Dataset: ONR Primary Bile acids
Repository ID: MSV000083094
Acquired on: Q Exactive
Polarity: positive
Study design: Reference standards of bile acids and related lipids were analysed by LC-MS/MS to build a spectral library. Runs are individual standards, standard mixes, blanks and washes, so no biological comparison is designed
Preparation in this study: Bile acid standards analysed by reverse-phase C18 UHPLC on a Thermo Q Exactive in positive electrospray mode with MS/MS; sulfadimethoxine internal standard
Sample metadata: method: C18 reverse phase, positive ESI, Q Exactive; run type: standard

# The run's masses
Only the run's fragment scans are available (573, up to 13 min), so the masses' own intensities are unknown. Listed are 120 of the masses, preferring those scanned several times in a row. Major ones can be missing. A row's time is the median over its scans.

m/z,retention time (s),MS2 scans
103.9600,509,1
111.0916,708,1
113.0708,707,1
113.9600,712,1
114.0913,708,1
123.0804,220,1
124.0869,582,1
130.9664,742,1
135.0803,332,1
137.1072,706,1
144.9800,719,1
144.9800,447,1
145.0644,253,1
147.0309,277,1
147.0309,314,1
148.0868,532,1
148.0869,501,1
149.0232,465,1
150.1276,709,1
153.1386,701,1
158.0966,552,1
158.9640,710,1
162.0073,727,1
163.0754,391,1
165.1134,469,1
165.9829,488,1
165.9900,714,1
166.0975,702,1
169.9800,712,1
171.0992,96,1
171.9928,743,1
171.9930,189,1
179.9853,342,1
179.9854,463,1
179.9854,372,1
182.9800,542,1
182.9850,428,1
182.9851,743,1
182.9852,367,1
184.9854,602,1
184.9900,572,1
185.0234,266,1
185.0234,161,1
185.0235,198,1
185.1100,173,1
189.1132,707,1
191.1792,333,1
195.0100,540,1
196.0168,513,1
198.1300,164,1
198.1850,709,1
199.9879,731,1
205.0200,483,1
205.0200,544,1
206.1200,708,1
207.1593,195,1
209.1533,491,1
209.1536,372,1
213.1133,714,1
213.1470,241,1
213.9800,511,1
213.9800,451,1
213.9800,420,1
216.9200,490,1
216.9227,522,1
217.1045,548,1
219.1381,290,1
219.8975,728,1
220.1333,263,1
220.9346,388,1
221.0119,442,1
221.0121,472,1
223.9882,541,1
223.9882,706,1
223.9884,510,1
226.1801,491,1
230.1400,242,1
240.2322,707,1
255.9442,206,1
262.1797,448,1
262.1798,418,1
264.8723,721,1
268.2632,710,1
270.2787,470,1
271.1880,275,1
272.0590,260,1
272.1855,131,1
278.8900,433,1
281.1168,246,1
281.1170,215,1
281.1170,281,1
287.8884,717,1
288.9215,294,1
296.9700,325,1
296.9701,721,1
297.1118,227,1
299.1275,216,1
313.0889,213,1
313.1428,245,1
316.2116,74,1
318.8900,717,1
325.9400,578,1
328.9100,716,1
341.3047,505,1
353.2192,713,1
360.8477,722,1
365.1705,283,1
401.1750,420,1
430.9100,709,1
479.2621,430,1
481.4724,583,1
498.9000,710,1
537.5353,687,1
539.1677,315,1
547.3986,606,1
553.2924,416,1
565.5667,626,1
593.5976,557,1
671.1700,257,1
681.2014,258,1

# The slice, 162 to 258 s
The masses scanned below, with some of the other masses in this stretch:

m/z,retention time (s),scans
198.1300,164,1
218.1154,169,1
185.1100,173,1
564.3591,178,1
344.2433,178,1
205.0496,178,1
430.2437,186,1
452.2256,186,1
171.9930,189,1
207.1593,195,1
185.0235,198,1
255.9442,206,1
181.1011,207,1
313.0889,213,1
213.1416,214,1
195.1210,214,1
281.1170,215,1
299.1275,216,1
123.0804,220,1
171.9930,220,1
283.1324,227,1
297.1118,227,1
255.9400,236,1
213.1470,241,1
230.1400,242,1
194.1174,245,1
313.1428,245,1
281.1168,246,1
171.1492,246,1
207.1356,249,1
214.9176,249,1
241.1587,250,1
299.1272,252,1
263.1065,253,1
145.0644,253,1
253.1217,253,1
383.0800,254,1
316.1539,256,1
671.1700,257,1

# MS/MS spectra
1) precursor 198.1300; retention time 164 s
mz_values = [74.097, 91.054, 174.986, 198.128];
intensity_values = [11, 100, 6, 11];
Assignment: Composition C14H16N+; not identified further.
Assigned peaks: 198.128 precursor | 91.054 C7H7+

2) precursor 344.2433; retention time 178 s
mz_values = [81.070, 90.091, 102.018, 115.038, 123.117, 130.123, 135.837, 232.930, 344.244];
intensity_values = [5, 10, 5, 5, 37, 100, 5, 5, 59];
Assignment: Ion C18H34NO5+, likely [M+H]+ of C18H33NO5; structure open.
Assigned peaks: 344.244 precursor | 130.123 C7H16NO+ | 123.117 C9H15+ | 115.038 C5H7O3+ | 102.018 C3H4NO3+ | 90.091 C4H12NO+ | 81.070 C6H9+

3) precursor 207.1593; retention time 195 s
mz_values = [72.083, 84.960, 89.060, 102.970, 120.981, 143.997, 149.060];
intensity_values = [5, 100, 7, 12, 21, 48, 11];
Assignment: Ion formula probably C10H23O4+. The call may need more than this one scan. Much of the strong signal is not assigned to this ion.

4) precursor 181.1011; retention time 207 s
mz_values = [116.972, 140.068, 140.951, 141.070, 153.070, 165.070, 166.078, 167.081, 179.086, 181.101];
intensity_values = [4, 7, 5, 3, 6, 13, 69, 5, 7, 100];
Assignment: Composition C14H13+; not identified further.
Assigned peaks: 181.101 precursor | 166.078 C13H10+• | 165.070 C13H9+ | 153.070 C12H9+

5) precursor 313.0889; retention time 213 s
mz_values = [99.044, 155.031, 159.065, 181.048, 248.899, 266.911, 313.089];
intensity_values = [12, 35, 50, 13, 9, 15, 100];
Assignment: Ion C12H18NaO8+, likely [M+Na]+ of C12H18O8; structure open.
Assigned peaks: 313.089 precursor | 181.048 C7H10NaO4+ | 159.065 C7H11O4+ | 155.031 C5H8NaO4+ | 99.044 C5H7O2+
Chance of each structure for C12H18O8 [M+Na]+: COC(=O)CCC(=O)OCCOC(=O)CCC(=O)OC, p=0.17 | 2-(2-acetyloxypropanoyloxy)ethyl 2-acetyloxypropanoate, CC(=O)OC(C)C(=O)OCCOC(=O)C(C)OC(C)=O, p=0.11 | 2,3-diacetyloxypropyl 2-acetyloxypropanoate, CC(=O)OCC(COC(=O)C(C)OC(C)=O)OC(C)=O, p=0.10 | 2-(3-acetyloxypropanoyloxy)ethyl 3-acetyloxypropanoate, CC(=O)OCCC(=O)OCCOC(=O)CCOC(C)=O, p=0.09 | none of these, p=0.53

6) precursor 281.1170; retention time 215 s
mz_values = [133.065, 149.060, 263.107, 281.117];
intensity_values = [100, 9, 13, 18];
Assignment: Composition C18H17O3+; not identified further.
Assigned peaks: 281.117 precursor | 263.107 C18H15O2+ | 149.060 C9H9O2+ | 133.065 C9H9O+

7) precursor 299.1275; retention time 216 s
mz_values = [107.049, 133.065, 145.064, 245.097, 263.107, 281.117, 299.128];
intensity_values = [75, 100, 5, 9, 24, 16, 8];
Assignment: Neutral formula C18H18O4 ([M+H]+); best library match Enterolactone, SMILES O=C1OCC(Cc2cccc(O)c2)C1Cc1cccc(O)c1.
Assigned peaks: 299.128 precursor | 281.117 C18H17O3+ | 263.107 C18H15O2+ | 245.097 C18H13O+ | 145.064 C10H9O+ | 133.065 C9H9O+ | 107.049 C7H7O+ from *Cc1cccc(O)c1

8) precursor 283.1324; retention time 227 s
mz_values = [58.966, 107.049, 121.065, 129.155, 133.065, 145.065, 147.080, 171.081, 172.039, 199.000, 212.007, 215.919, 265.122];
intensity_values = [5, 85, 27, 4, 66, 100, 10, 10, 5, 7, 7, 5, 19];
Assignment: Composition C18H19O3+; not identified further.
Assigned peaks: 265.122 C18H17O2+ | 171.081 C12H11O+ | 147.080 C10H11O+ | 145.065 C10H9O+ | 133.065 C9H9O+ | 121.065 C8H9O+ | 107.049 C7H7O+

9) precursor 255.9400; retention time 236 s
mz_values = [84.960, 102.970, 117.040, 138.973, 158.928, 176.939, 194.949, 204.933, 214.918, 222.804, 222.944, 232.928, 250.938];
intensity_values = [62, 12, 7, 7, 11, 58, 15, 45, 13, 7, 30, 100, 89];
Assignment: Reads as inorganic or metal-containing ion.

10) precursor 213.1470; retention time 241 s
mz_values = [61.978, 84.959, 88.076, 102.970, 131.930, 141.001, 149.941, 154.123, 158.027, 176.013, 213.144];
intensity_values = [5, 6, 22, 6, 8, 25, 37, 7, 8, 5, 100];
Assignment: No confident formula. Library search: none.

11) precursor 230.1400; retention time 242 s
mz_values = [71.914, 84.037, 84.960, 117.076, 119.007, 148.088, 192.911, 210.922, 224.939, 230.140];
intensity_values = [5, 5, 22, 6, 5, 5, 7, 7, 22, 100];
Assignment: Reads as inorganic or metal-containing ion. This scan alone may not settle the call.

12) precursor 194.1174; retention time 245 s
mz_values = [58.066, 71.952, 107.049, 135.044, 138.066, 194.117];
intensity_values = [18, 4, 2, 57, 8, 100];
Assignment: [M]+ of C11H16NO2; best candidate, uncertain: (4-carboxyphenyl)methyl-trimethylazanium, C[N+](C)(C)Cc1ccc(C(=O)O)cc1.
Assigned peaks: 194.117 precursor | 135.044 C8H7O2+ | 107.049 C7H7O+ | 58.066 C3H8N+
Chance of each structure for C11H16NO2 [M]+: (4-carboxyphenyl)methyl-trimethylazanium, C[N+](C)(C)Cc1ccc(C(=O)O)cc1, p=0.57 | (3-carboxyphenyl)methyl-trimethylazanium, C[N+](C)(C)Cc1cccc(C(=O)O)c1, p=0.06 | none of these, p=0.37

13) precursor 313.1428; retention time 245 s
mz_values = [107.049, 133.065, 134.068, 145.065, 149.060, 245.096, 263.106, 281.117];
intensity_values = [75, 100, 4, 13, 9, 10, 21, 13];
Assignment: Ion C19H21O4+, likely [M+H]+ of C19H20O4; structure open.
Assigned peaks: 281.117 C18H17O3+ | 263.106 C18H15O2+ | 245.096 C18H13O+ | 149.060 C9H9O2+ | 145.065 C10H9O+ | 133.065 C9H9O+ | 107.049 C7H7O+

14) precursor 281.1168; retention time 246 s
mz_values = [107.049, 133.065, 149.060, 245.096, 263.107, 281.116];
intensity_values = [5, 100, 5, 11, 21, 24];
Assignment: Composition C18H17O3+; not identified further.
Assigned peaks: 281.116 precursor | 263.107 C18H15O2+ | 245.096 C18H13O+ | 149.060 C9H9O2+ | 133.065 C9H9O+ | 107.049 C7H7O+

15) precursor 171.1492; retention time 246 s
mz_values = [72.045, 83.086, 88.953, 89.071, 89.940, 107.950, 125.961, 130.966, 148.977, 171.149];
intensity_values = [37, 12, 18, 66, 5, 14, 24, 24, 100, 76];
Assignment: Ion formula probably C9H19N2O+.

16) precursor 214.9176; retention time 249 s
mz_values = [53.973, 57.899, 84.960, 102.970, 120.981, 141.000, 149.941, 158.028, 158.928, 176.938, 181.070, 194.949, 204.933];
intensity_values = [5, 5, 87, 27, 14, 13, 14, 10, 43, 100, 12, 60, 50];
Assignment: Reads as inorganic or metal-containing ion.

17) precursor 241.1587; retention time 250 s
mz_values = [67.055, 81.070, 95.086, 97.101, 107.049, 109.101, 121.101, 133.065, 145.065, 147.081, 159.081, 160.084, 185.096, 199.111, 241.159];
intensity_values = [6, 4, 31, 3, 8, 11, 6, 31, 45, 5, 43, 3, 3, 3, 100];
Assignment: Composition C17H21O+; not identified further.
Assigned peaks: 241.159 precursor | 199.111 C14H15O+ | 185.096 C13H13O+ | 159.081 C11H11O+ | 147.081 C10H11O+ | 145.065 C10H9O+ | 133.065 C9H9O+ | 121.101 C9H13+ | 109.101 C8H13+ | 107.049 C7H7O+ | 97.101 C7H13+ | 95.086 C7H11+ | 81.070 C6H9+ | 67.055 C5H7+
Chance of each structure: Oc1ccc2c(c1)CCC1C2CCC2C(O)CCC21 as [M+H-H2O]+, p=0.10 | Oc1ccc2c(c1)C=CC1C2CCC2CCCC21 as [M+H]+, p=0.05 | none of these, p=0.85

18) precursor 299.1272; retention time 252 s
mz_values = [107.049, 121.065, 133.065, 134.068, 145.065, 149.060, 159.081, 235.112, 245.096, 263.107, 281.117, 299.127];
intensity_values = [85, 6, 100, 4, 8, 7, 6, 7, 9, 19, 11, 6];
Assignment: Level 2: Enterolactone | C18H18O4 | [M+H]+ | O=C1OCC(Cc2cccc(O)c2)C1Cc1cccc(O)c1 Regioisomers cannot be ruled out by MS2.
Assigned peaks: 299.127 precursor | 281.117 C18H17O3+ | 263.107 C18H15O2+ | 245.096 C18H13O+ | 235.112 C17H15O+ | 159.081 C11H11O+ | 149.060 C9H9O2+ | 145.065 C10H9O+ | 133.065 C9H9O+ | 121.065 C8H9O+ | 107.049 C7H7O+ from *Cc1cccc(O)c1

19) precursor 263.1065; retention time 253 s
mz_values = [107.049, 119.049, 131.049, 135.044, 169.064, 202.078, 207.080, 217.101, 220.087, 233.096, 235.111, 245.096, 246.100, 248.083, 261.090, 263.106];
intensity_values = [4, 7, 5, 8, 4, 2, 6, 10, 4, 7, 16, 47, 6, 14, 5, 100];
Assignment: Elutes with scan 18, and together they fit one molecule, C18H18O4, as [M+H]+ there and [M+H-2H2O]+ here. The ion is then C18H15O2+.
Assigned peaks: 263.106 precursor | 248.083 C17H12O2+• | 245.096 C18H13O+ | 235.111 C17H15O+ | 233.096 C17H13O+ | 217.101 C17H13+ | 207.080 C15H11O+ | 169.064 C12H9O+ | 135.044 C8H7O2+ | 131.049 C9H7O+ | 119.049 C8H7O+ | 107.049 C7H7O+

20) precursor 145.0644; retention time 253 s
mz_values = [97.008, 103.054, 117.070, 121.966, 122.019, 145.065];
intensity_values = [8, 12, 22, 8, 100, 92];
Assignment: Ion formula probably C10H9O+. The call may need more than this one scan.

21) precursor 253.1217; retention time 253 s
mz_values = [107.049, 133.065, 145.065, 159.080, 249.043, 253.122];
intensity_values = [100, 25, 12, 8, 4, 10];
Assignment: Composition C17H17O2+; not identified further.
Assigned peaks: 253.122 precursor | 159.080 C11H11O+ | 145.065 C10H9O+ | 133.065 C9H9O+ | 107.049 C7H7O+
Chance of each structure for C17H16O2 [M+H]+: 2,2'-spirobi[1,3-dihydroindene]-5,5'-diol, Oc1ccc2c(c1)CC1(C2)Cc2ccc(O)cc2C1, p=0.05 | 1,5-bis(4-hydroxyphenyl)-1,4-pentadiene, Oc1ccc(C=CCC=Cc2ccc(O)cc2)cc1, p=0.04 | Oc1ccc(CC2CC=Cc3cc(O)ccc32)cc1, p=0.03 | none of these, p=0.88

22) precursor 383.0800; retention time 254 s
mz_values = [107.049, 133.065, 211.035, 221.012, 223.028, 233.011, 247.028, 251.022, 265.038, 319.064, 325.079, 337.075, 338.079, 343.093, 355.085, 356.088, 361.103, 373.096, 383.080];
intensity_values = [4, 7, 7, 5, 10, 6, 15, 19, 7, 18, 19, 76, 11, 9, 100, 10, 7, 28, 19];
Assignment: Neutral losses: CO to 355.085, CH2O2 to 337.075, CH2O2 + H2O to 319.064. No confident formula. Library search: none.

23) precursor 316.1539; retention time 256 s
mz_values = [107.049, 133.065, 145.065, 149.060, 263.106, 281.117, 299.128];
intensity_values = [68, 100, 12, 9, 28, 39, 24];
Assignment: Comes out with scan 18, and together they fit one molecule, C18H18O4, as [M+H]+ there and [M+NH4]+ here. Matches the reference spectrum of Enterolactone. Formula C18H18O4, ion [M+NH4]+, structure O=C1OCC(Cc2cccc(O)c2)C1Cc1cccc(O)c1.
Assigned peaks: 299.128 C18H19O4+ | 281.117 C18H17O3+ | 263.106 C18H15O2+ | 149.060 C9H9O2+ | 145.065 C10H9O+ | 133.065 C9H9O+ | 107.049 C7H7O+ from *Cc1cccc(O)c1

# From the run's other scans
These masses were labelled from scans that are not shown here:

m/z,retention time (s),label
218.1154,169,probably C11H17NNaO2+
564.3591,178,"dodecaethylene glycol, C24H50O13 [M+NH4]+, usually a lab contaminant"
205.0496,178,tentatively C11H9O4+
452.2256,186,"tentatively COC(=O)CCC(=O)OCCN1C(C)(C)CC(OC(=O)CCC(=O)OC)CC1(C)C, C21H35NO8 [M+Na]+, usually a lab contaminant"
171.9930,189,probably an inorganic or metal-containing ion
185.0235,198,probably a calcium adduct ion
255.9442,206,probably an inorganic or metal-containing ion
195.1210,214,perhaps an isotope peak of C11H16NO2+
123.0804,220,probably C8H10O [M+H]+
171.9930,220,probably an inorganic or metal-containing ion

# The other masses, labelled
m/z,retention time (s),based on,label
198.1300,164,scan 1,C14H16N+
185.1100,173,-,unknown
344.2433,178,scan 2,probably C18H33NO5 [M+H]+
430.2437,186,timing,"probably [M+H]+ of the molecule that gives 452.2256 (C21H35NO8), usually a lab contaminant"
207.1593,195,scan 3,tentatively C10H23O4+ (the spectrum may be mixed)
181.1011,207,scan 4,C14H13+
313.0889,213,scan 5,probably C12H18O8 [M+Na]+
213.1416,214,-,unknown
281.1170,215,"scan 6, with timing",probably [M+H-H2O]+ of the molecule that gives 299.1275 (putatively Enterolactone)
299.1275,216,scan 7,"putatively Enterolactone, C18H18O4 [M+H]+"
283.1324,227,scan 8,C18H19O3+
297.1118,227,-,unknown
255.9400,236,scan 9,probably an inorganic or metal-containing ion
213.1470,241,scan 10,unknown
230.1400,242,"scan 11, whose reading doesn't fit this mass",unknown
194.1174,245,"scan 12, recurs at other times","tentatively (4-carboxyphenyl)methyl-trimethylazanium, C11H16NO2 [M]+, usually a lab contaminant (perhaps background, or a peak's tail)"
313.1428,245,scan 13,probably C19H20O4 [M+H]+
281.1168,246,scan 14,C18H17O3+
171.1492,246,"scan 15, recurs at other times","tentatively C9H19N2O+ (perhaps background, or a peak's tail)"
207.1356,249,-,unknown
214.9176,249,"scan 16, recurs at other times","probably an inorganic or metal-containing ion (perhaps background, or a peak's tail)"
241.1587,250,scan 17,C17H21O+
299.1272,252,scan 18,"putatively Enterolactone, C18H18O4 [M+H]+"
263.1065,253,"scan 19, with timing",probably [M+H-2H2O]+ of the molecule that gives 299.1272 (putatively Enterolactone)
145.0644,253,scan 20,tentatively C10H9O+
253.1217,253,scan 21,C17H17O2+
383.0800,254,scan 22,unknown
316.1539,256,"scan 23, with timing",probably [M+NH4]+ of the molecule that gives 299.1272 (putatively Enterolactone)
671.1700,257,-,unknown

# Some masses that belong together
- At 186 s, 2 masses probably come from one molecule, tentatively COC(=O)CCC(=O)OCCN1C(C)(C)CC(OC(=O)CCC(=O)OC)CC1(C)C (C21H35NO8), usually a lab contaminant: 452.2256 [M+Na]+ and 430.2437 [M+H]+.
- At 216 s, 2 masses probably come from one molecule, putatively Enterolactone (C18H18O4): 299.1275 [M+H]+ and 281.1170 [M+H-H2O]+.
- At 252 s, 3 masses probably come from one molecule, putatively Enterolactone (C18H18O4): 299.1272 [M+H]+, 316.1539 [M+NH4]+ and 263.1065 [M+H-2H2O]+.